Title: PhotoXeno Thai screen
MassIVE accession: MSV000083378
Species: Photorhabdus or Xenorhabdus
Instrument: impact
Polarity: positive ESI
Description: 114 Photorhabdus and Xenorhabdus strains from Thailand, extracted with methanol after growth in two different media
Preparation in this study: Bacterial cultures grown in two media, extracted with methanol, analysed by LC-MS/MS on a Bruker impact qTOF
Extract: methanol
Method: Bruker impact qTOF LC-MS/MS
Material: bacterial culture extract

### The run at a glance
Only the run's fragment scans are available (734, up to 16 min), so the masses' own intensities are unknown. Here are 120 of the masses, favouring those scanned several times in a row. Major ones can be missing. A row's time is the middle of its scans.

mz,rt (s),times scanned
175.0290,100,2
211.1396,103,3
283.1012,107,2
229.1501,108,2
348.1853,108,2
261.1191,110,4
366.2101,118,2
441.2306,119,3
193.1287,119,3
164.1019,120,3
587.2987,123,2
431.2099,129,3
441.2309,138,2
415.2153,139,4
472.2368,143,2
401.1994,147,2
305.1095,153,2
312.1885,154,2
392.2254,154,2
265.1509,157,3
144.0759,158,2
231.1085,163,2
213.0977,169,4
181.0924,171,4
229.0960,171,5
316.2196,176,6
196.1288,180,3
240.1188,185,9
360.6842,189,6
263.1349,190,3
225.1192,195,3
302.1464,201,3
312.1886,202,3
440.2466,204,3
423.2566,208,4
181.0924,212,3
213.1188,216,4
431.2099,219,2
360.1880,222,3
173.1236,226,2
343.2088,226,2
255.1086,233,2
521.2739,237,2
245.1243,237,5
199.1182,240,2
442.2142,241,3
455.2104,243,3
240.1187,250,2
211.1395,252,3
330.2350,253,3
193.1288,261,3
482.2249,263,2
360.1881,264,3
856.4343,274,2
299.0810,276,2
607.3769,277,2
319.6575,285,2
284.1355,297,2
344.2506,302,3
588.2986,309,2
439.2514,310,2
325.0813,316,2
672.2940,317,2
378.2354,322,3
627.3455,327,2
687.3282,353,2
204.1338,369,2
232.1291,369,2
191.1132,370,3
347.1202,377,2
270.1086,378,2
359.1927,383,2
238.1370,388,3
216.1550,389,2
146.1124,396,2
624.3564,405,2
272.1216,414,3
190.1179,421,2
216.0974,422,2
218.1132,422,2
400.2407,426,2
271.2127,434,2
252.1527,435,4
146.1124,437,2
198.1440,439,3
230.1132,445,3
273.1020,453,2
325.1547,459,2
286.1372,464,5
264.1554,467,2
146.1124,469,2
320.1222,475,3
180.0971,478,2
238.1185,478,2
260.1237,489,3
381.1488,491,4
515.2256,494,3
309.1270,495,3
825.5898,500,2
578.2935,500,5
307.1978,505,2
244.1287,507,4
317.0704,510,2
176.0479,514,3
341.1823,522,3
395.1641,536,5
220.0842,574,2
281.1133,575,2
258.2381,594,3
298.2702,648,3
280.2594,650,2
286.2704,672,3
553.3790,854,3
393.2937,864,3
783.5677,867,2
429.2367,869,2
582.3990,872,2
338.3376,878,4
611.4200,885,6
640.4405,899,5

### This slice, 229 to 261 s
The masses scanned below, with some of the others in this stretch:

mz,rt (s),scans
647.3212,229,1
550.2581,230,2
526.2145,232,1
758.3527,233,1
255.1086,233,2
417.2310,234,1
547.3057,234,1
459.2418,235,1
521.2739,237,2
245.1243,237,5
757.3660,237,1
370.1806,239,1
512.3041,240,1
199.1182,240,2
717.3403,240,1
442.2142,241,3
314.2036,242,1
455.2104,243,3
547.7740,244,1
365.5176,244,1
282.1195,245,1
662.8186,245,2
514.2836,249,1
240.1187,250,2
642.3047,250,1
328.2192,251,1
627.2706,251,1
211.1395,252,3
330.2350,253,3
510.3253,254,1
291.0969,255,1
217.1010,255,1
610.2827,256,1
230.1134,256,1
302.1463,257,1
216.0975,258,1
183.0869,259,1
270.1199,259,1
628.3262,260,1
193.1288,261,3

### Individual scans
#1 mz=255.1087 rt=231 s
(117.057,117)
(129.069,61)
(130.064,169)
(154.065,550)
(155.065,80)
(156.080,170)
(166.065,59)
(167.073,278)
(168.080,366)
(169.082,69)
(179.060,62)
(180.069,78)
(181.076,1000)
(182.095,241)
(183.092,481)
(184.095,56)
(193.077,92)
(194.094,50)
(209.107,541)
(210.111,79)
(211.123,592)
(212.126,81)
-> Ion C15H15N2O2+, likely [M+H]+ of C15H14N2O2; structure open. Estimated probability 0.77.
Peaks:
  129.069 C10H9+
  130.064 C9H8N+
  154.065 C11H8N+
  156.080 C11H10N+ loss of C4H5NO2
  166.065 C12H8N+ loss of C3H7NO2
  168.080 C12H10N+ loss of C3H5NO2
  179.060 C12H7N2+ loss of C3H8O2
  181.076 C12H9N2+ loss of C3H6O2
  182.095 C13H12N+ loss of C2H3NO2
  183.092 C12H11N2+ loss of C3H4O2
  193.077 C13H9N2+ loss of C2H6O2
  194.094 C14H12N+ loss of CH3NO2
  209.107 C14H13N2+ loss of CH2O2
  211.123 C14H15N2+ loss of CO2

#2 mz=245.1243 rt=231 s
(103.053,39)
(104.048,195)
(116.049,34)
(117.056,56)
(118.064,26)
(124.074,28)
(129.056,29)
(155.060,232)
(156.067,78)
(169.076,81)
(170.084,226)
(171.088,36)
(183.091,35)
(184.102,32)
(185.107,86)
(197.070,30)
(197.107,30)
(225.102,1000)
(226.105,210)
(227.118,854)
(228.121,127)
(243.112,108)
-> Best ion formula, uncertain: C14H17N2O2+. Estimated probability 0.73.
Peaks:
  104.048 C7H6N+
  155.060 C10H7N2+ loss of C4H10O2
  169.076 C11H9N2+ loss of C3H8O2
  185.107 C12H13N2+ loss of C2H4O2
  227.118 C14H15N2O+ loss of H2O

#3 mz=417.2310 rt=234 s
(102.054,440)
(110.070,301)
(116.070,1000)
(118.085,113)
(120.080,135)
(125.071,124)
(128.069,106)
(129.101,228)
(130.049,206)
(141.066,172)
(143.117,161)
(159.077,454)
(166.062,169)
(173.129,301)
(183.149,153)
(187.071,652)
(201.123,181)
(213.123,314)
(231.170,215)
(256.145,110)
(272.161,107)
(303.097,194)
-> Best ion formula, uncertain: C18H33N4O7+. This scan alone may not settle the call. Estimated probability 0.72.
Peaks:
  102.054 C4H8NO2+
  110.070 C5H8N3+
  116.070 C5H10NO2+
  118.085 C5H12NO2+
  125.071 C6H9N2O+
  128.069 C6H10NO2+
  129.101 C6H13N2O+
  130.049 C5H8NO3+
  141.066 C6H9N2O2+
  143.117 C7H15N2O+
  159.077 C6H11N2O3+
  173.129 C8H17N2O2+
  183.149 C10H19N2O+
  187.071 C7H11N2O4+
  201.123 C9H17N2O3+
  213.123 C10H17N2O3+
  231.170 C11H23N2O3+
  256.145 C15H18N3O+

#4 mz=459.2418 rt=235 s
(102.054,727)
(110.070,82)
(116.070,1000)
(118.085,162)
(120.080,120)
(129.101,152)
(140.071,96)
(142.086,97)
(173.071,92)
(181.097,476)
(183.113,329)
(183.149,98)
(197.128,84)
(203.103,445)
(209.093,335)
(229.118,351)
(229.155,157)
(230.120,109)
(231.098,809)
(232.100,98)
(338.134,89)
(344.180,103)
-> By mass alone: 118.085 C5H12NO2+, 116.070 C5H10NO2+, 102.054 C4H8NO2+.

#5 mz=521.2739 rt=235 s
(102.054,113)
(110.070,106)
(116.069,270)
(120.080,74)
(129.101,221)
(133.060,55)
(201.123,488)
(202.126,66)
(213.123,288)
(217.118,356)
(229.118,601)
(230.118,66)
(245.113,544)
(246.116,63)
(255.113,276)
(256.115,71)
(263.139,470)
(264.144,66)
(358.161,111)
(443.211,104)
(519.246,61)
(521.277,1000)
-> By mass alone: 116.069 C5H10NO2+, 102.054 C4H8NO2+.

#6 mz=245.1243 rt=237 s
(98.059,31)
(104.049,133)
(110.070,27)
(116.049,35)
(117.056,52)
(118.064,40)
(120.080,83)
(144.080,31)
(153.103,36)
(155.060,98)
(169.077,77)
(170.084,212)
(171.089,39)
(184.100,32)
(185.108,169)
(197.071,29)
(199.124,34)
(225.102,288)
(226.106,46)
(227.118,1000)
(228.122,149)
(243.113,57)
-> Best ion formula, uncertain: C14H17N2O2+. Estimated probability 0.73.
Peaks:
  104.049 C7H6N+
  155.060 C10H7N2+ loss of C4H10O2
  169.077 C11H9N2+ loss of C3H8O2
  185.108 C12H13N2+ loss of C2H4O2
  227.118 C14H15N2O+ loss of H2O

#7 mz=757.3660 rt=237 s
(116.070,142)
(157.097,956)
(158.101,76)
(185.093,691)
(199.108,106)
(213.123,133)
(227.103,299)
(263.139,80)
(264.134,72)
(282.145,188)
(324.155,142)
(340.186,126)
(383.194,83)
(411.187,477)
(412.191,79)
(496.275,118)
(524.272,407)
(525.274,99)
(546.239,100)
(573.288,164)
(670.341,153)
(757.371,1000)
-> Ion C32H53N8O13+, likely [M+H]+ of C32H52N8O13; structure open. Estimated probability 0.78.
Peaks:
  116.070 C5H10NO2+
  157.097 C7H13N2O2+
  185.093 C8H13N2O3+
  199.108 C9H15N2O3+
  213.123 C10H17N2O3+
  670.341 C29H48N7O11+ loss of C3H5NO2
  757.371 precursor

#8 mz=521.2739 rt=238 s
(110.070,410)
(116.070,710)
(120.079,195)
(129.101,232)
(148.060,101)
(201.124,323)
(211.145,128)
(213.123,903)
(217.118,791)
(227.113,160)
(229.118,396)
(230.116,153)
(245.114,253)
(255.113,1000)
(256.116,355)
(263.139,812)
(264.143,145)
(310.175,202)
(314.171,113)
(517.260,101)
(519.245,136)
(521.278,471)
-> By mass alone: 116.070 C5H10NO2+.

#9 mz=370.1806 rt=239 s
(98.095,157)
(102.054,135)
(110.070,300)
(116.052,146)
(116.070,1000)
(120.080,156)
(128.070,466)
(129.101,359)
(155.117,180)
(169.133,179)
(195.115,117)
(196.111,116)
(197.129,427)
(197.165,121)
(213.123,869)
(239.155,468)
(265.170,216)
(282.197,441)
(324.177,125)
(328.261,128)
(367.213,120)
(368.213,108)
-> Mass differences fit CH2O2 to 324.177. By mass alone: 116.070 C5H10NO2+, 102.054 C4H8NO2+, 98.095 C6H12N+.

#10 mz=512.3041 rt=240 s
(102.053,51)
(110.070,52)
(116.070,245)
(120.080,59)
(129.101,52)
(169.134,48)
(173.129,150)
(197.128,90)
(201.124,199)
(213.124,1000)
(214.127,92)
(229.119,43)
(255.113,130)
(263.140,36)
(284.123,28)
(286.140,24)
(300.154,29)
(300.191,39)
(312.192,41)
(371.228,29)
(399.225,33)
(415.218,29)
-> By mass alone: 116.070 C5H10NO2+, 102.053 C4H8NO2+.

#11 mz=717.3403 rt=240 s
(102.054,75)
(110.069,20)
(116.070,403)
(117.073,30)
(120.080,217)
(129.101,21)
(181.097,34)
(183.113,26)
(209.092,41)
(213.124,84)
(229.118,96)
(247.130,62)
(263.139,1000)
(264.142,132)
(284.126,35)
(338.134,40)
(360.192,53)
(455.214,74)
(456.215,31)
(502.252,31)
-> Ion C34H49N6O11+, likely [M+H]+ of C34H48N6O11; structure open. Estimated probability 0.78.
Peaks:
  102.054 C4H8NO2+
  116.070 C5H10NO2+

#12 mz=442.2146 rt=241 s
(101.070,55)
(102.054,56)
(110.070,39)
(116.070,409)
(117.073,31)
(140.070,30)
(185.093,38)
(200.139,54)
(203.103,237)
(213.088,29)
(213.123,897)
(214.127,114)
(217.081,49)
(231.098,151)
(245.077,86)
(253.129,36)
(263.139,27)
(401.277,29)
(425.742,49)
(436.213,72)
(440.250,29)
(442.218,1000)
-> By mass alone: 116.070 C5H10NO2+, 102.054 C4H8NO2+, 101.070 C4H9N2O+. Candidate ion formulas, none certain: C24H32N3O3S+ 0.13.

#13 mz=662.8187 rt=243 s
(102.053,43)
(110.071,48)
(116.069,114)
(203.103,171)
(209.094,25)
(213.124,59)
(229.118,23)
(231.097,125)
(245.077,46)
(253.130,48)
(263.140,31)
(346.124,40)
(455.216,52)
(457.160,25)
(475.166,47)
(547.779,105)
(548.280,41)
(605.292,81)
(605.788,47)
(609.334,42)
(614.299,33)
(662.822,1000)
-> By mass alone: 116.069 C5H10NO2+, 102.053 C4H8NO2+.

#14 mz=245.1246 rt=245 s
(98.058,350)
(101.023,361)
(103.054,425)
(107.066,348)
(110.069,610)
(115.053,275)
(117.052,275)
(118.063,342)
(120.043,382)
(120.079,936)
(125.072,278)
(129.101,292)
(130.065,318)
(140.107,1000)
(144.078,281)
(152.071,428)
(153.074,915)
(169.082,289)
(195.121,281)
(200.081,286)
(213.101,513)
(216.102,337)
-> Best ion formula, uncertain: C14H17N2O2+. This scan alone may not settle the call. Estimated probability 0.65.
Peaks:
  98.058 C5H8NO+
  103.054 C8H7+
  115.053 C9H7+
  118.063 C8H8N+
  120.043 C7H6NO+
  125.072 C6H9N2O+
  129.101 C6H13N2O+
  130.065 C9H8N+
  140.107 C8H14NO+
  144.078 C10H10N+
  152.071 C8H10NO2+ loss of C6H7N
  213.101 C13H13N2O+ loss of CH4O
  216.102 C13H14NO2+ loss of CH3N

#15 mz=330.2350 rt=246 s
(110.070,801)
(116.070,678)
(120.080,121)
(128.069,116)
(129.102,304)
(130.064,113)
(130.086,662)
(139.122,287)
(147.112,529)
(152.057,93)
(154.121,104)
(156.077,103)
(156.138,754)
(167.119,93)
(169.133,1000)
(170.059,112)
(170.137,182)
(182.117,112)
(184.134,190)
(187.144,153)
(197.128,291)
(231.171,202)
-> By mass alone: 116.070 C5H10NO2+. Candidate ion formulas, none certain: C16H32N3O4+ 0.25.

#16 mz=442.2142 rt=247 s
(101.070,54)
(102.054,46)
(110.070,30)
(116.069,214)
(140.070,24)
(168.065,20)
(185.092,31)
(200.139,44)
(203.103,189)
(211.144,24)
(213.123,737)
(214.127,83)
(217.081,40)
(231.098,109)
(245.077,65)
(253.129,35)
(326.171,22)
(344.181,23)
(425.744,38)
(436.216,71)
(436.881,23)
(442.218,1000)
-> Best ion formula, uncertain: C20H32N3O8+. This ion alone may not settle the call. Estimated probability 0.60.
Peaks:
  101.070 C4H9N2O+
  102.054 C4H8NO2+
  110.070 C5H8N3+
  116.069 C5H10NO2+
  185.092 C8H13N2O3+
  200.139 C9H18N3O2+
  203.103 C8H15N2O4+
  213.123 C10H17N2O3+
  217.081 C8H13N2O5+
  245.077 C9H13N2O6+
  442.218 precursor

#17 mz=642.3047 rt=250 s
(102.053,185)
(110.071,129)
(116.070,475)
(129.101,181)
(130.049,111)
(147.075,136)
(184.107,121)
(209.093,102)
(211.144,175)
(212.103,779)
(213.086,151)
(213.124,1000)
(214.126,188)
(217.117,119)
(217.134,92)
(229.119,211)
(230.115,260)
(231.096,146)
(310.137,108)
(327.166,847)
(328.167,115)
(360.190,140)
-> Ion C27H44N7O11+, likely [M+H]+ of C27H43N7O11; structure open. This scan alone may not settle the call. Estimated probability 0.87.
Peaks:
  102.053 C4H8NO2+
  110.071 C5H8N3+
  116.070 C5H10NO2+
  129.101 C6H13N2O+
  130.049 C5H8NO3+
  147.075 C5H11N2O3+
  184.107 C8H14N3O2+
  211.144 C11H19N2O2+
  217.134 C13H17N2O+

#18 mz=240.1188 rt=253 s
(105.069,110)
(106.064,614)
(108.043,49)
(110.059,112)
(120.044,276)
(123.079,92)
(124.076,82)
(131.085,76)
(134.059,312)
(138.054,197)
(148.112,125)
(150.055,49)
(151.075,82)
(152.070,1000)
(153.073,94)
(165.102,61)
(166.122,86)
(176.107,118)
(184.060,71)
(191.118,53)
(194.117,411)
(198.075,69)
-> Ion C12H18NO4+, likely [M+H]+ of C12H17NO4; structure open. This scan alone may not settle the call. Estimated probability 0.77.
Candidates for C12H17NO4 [M+H]+, with the chance of each:
  CC1=C(C(=O)O)C(C(C)C)C(C(=O)O)=C(C)N1 (0.11)
  CCCC1C(C(=O)O)=C(C)NC(C)=C1C(=O)O (0.07)
  not listed (0.82)
Peaks:
  105.069 C8H9+
  106.064 C7H8N+
  108.043 C6H6NO+
  110.059 C6H8NO+
  120.044 C7H6NO+
  123.079 C8H11O+
  124.076 C7H10NO+
  131.085 C10H11+
  134.059 C8H8NO+
  138.054 C7H8NO2+
  148.112 C10H14N+ loss of C2H4O4
  150.055 C8H8NO2+ loss of C4H10O2
  151.075 C9H11O2+ loss of C3H7NO2
  152.070 C8H10NO2+ loss of C4H8O2
  166.122 C10H16NO+ loss of C2H2O3
  176.107 C11H14NO+ loss of CH2O2 + H2O
  184.060 C8H10NO4+ loss of C4H8
  194.117 C11H16NO2+ loss of CH2O2
  198.075 C9H12NO4+ loss of C3H6

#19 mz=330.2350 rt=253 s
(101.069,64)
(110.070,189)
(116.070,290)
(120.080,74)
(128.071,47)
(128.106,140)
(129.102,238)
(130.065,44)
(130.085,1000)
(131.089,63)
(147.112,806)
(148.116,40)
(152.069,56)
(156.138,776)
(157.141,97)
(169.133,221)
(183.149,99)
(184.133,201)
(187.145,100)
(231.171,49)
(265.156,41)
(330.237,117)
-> Best ion formula, uncertain: C16H32N3O4+. Estimated probability 0.63.
Peaks:
  101.069 C4H9N2O+
  110.070 C5H8N3+
  116.070 C5H10NO2+
  128.071 C6H10NO2+
  128.106 C7H14NO+
  129.102 C6H13N2O+
  130.065 C9H8N+
  130.085 C6H12NO2+
  147.112 C6H15N2O2+
  152.069 C8H10NO2+
  156.138 C9H18NO+
  169.133 C9H17N2O+
  183.149 C10H19N2O+
  184.133 C10H18NO2+
  187.145 C9H19N2O2+
  231.171 C11H23N2O3+ loss of C5H9NO
  330.237 precursor

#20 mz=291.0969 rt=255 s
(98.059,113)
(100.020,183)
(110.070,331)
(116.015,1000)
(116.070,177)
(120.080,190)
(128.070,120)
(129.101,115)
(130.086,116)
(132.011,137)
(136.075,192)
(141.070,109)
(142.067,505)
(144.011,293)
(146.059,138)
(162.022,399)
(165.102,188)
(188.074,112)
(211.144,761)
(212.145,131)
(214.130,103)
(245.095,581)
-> By mass alone: 116.070 C5H10NO2+. Candidate ion formulas, none certain: C11H19N2O5S+ 0.13.

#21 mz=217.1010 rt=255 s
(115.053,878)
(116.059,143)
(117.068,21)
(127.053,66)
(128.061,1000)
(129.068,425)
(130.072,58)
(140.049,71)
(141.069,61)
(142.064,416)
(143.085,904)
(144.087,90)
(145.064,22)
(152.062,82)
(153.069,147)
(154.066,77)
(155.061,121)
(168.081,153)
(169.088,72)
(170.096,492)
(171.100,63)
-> Candidate ion formulas, none certain: C17H13+ 0.58; C14H17S+ 0.10. If C17H13+: peaks explained: 153.069 C12H9+, 141.069 C11H9+, 129.068 C10H9+, 127.053 C10H7+, 115.053 C9H7+.

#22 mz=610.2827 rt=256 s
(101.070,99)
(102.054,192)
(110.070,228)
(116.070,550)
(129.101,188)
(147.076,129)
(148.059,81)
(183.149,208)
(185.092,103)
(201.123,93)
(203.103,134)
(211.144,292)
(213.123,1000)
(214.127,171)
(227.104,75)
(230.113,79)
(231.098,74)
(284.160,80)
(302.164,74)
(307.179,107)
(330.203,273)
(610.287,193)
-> By mass alone: 116.070 C5H10NO2+, 102.054 C4H8NO2+, 101.070 C4H9N2O+.

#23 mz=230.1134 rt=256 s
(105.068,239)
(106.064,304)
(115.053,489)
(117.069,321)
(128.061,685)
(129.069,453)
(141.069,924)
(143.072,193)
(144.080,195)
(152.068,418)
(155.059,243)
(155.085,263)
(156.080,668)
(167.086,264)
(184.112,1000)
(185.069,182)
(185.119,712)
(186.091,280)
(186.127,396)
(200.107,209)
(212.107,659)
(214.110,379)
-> Best ion formula, uncertain: C14H16NO2+. Estimated probability 0.83.
Peaks:
  105.068 C8H9+
  106.064 C7H8N+
  115.053 C9H7+
  117.069 C9H9+
  129.069 C10H9+
  141.069 C11H9+ loss of C3H7NO2
  144.080 C10H10N+ loss of C4H6O2
  152.068 C8H10NO2+ loss of C6H6
  155.085 C12H11+ loss of C2H5NO2
  156.080 C11H10N+ loss of C3H6O2
  167.086 C13H11+ loss of CH5NO2
  184.112 C13H14N+ loss of CH2O2
  186.091 C12H12NO+ loss of C2H4O
  186.127 C13H16N+ loss of CO2
  200.107 C13H14NO+ loss of CH2O
  212.107 C14H14NO+ loss of H2O

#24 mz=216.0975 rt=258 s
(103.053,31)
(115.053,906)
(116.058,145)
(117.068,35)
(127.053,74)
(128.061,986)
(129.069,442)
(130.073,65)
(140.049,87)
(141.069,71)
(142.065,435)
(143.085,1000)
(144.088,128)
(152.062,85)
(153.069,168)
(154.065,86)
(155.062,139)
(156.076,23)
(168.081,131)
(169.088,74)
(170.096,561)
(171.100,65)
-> Ion C13H14NO2+, likely [M+H]+ of C13H13NO2; structure open. Estimated probability 0.78.
Peaks:
  115.053 C9H7+
  127.053 C10H7+ loss of C3H7NO2
  129.069 C10H9+ loss of C3H5NO2
  140.049 C10H6N+ loss of C3H8O2
  141.069 C11H9+ loss of C2H5NO2
  142.065 C10H8N+ loss of C3H6O2
  143.085 C11H11+ loss of C2H3NO2
  153.069 C12H9+ loss of CH5NO2
  154.065 C11H8N+ loss of C2H6O2
  168.081 C12H10N+ loss of CH4O2
  170.096 C12H12N+ loss of CH2O2

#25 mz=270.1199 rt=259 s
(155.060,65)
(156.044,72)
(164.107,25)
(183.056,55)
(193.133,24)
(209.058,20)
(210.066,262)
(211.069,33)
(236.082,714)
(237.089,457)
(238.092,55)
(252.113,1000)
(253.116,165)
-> Probably not a sample metabolite as such: calcium adduct ion, CaC12H24NOS+. Estimated probability 0.75.

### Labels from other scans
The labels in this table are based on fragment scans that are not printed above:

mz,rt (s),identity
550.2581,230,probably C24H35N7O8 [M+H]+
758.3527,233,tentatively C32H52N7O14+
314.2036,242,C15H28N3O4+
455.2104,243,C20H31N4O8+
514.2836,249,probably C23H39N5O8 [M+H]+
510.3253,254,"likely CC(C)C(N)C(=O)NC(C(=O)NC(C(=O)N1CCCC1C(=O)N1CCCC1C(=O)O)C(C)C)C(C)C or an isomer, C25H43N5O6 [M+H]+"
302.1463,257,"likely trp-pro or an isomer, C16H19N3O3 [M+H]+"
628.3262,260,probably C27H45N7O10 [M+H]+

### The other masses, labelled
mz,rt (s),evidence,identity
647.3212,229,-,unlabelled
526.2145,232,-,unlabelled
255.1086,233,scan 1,probably C15H14N2O2 [M+H]+
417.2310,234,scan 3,tentatively C18H33N4O7+
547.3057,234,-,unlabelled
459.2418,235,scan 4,unlabelled
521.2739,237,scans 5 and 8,unlabelled
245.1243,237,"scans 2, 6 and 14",tentatively C14H17N2O2+
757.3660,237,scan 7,probably C32H52N8O13 [M+H]+
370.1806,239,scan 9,unlabelled
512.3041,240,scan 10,unlabelled
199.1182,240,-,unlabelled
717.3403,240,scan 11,probably C34H48N6O11 [M+H]+
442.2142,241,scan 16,tentatively C20H32N3O8+
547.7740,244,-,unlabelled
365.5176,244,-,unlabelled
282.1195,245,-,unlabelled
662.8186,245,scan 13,unlabelled
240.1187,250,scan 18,probably C12H17NO4 [M+H]+
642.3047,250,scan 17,probably C27H43N7O11 [M+H]+
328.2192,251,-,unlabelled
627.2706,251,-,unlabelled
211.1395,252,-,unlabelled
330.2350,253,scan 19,tentatively C16H32N3O4+
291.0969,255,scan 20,unlabelled
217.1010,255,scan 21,unlabelled
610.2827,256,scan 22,unlabelled
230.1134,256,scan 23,tentatively C14H16NO2+
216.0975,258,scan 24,probably C13H13NO2 [M+H]+
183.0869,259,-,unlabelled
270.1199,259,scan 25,probably a calcium adduct ion
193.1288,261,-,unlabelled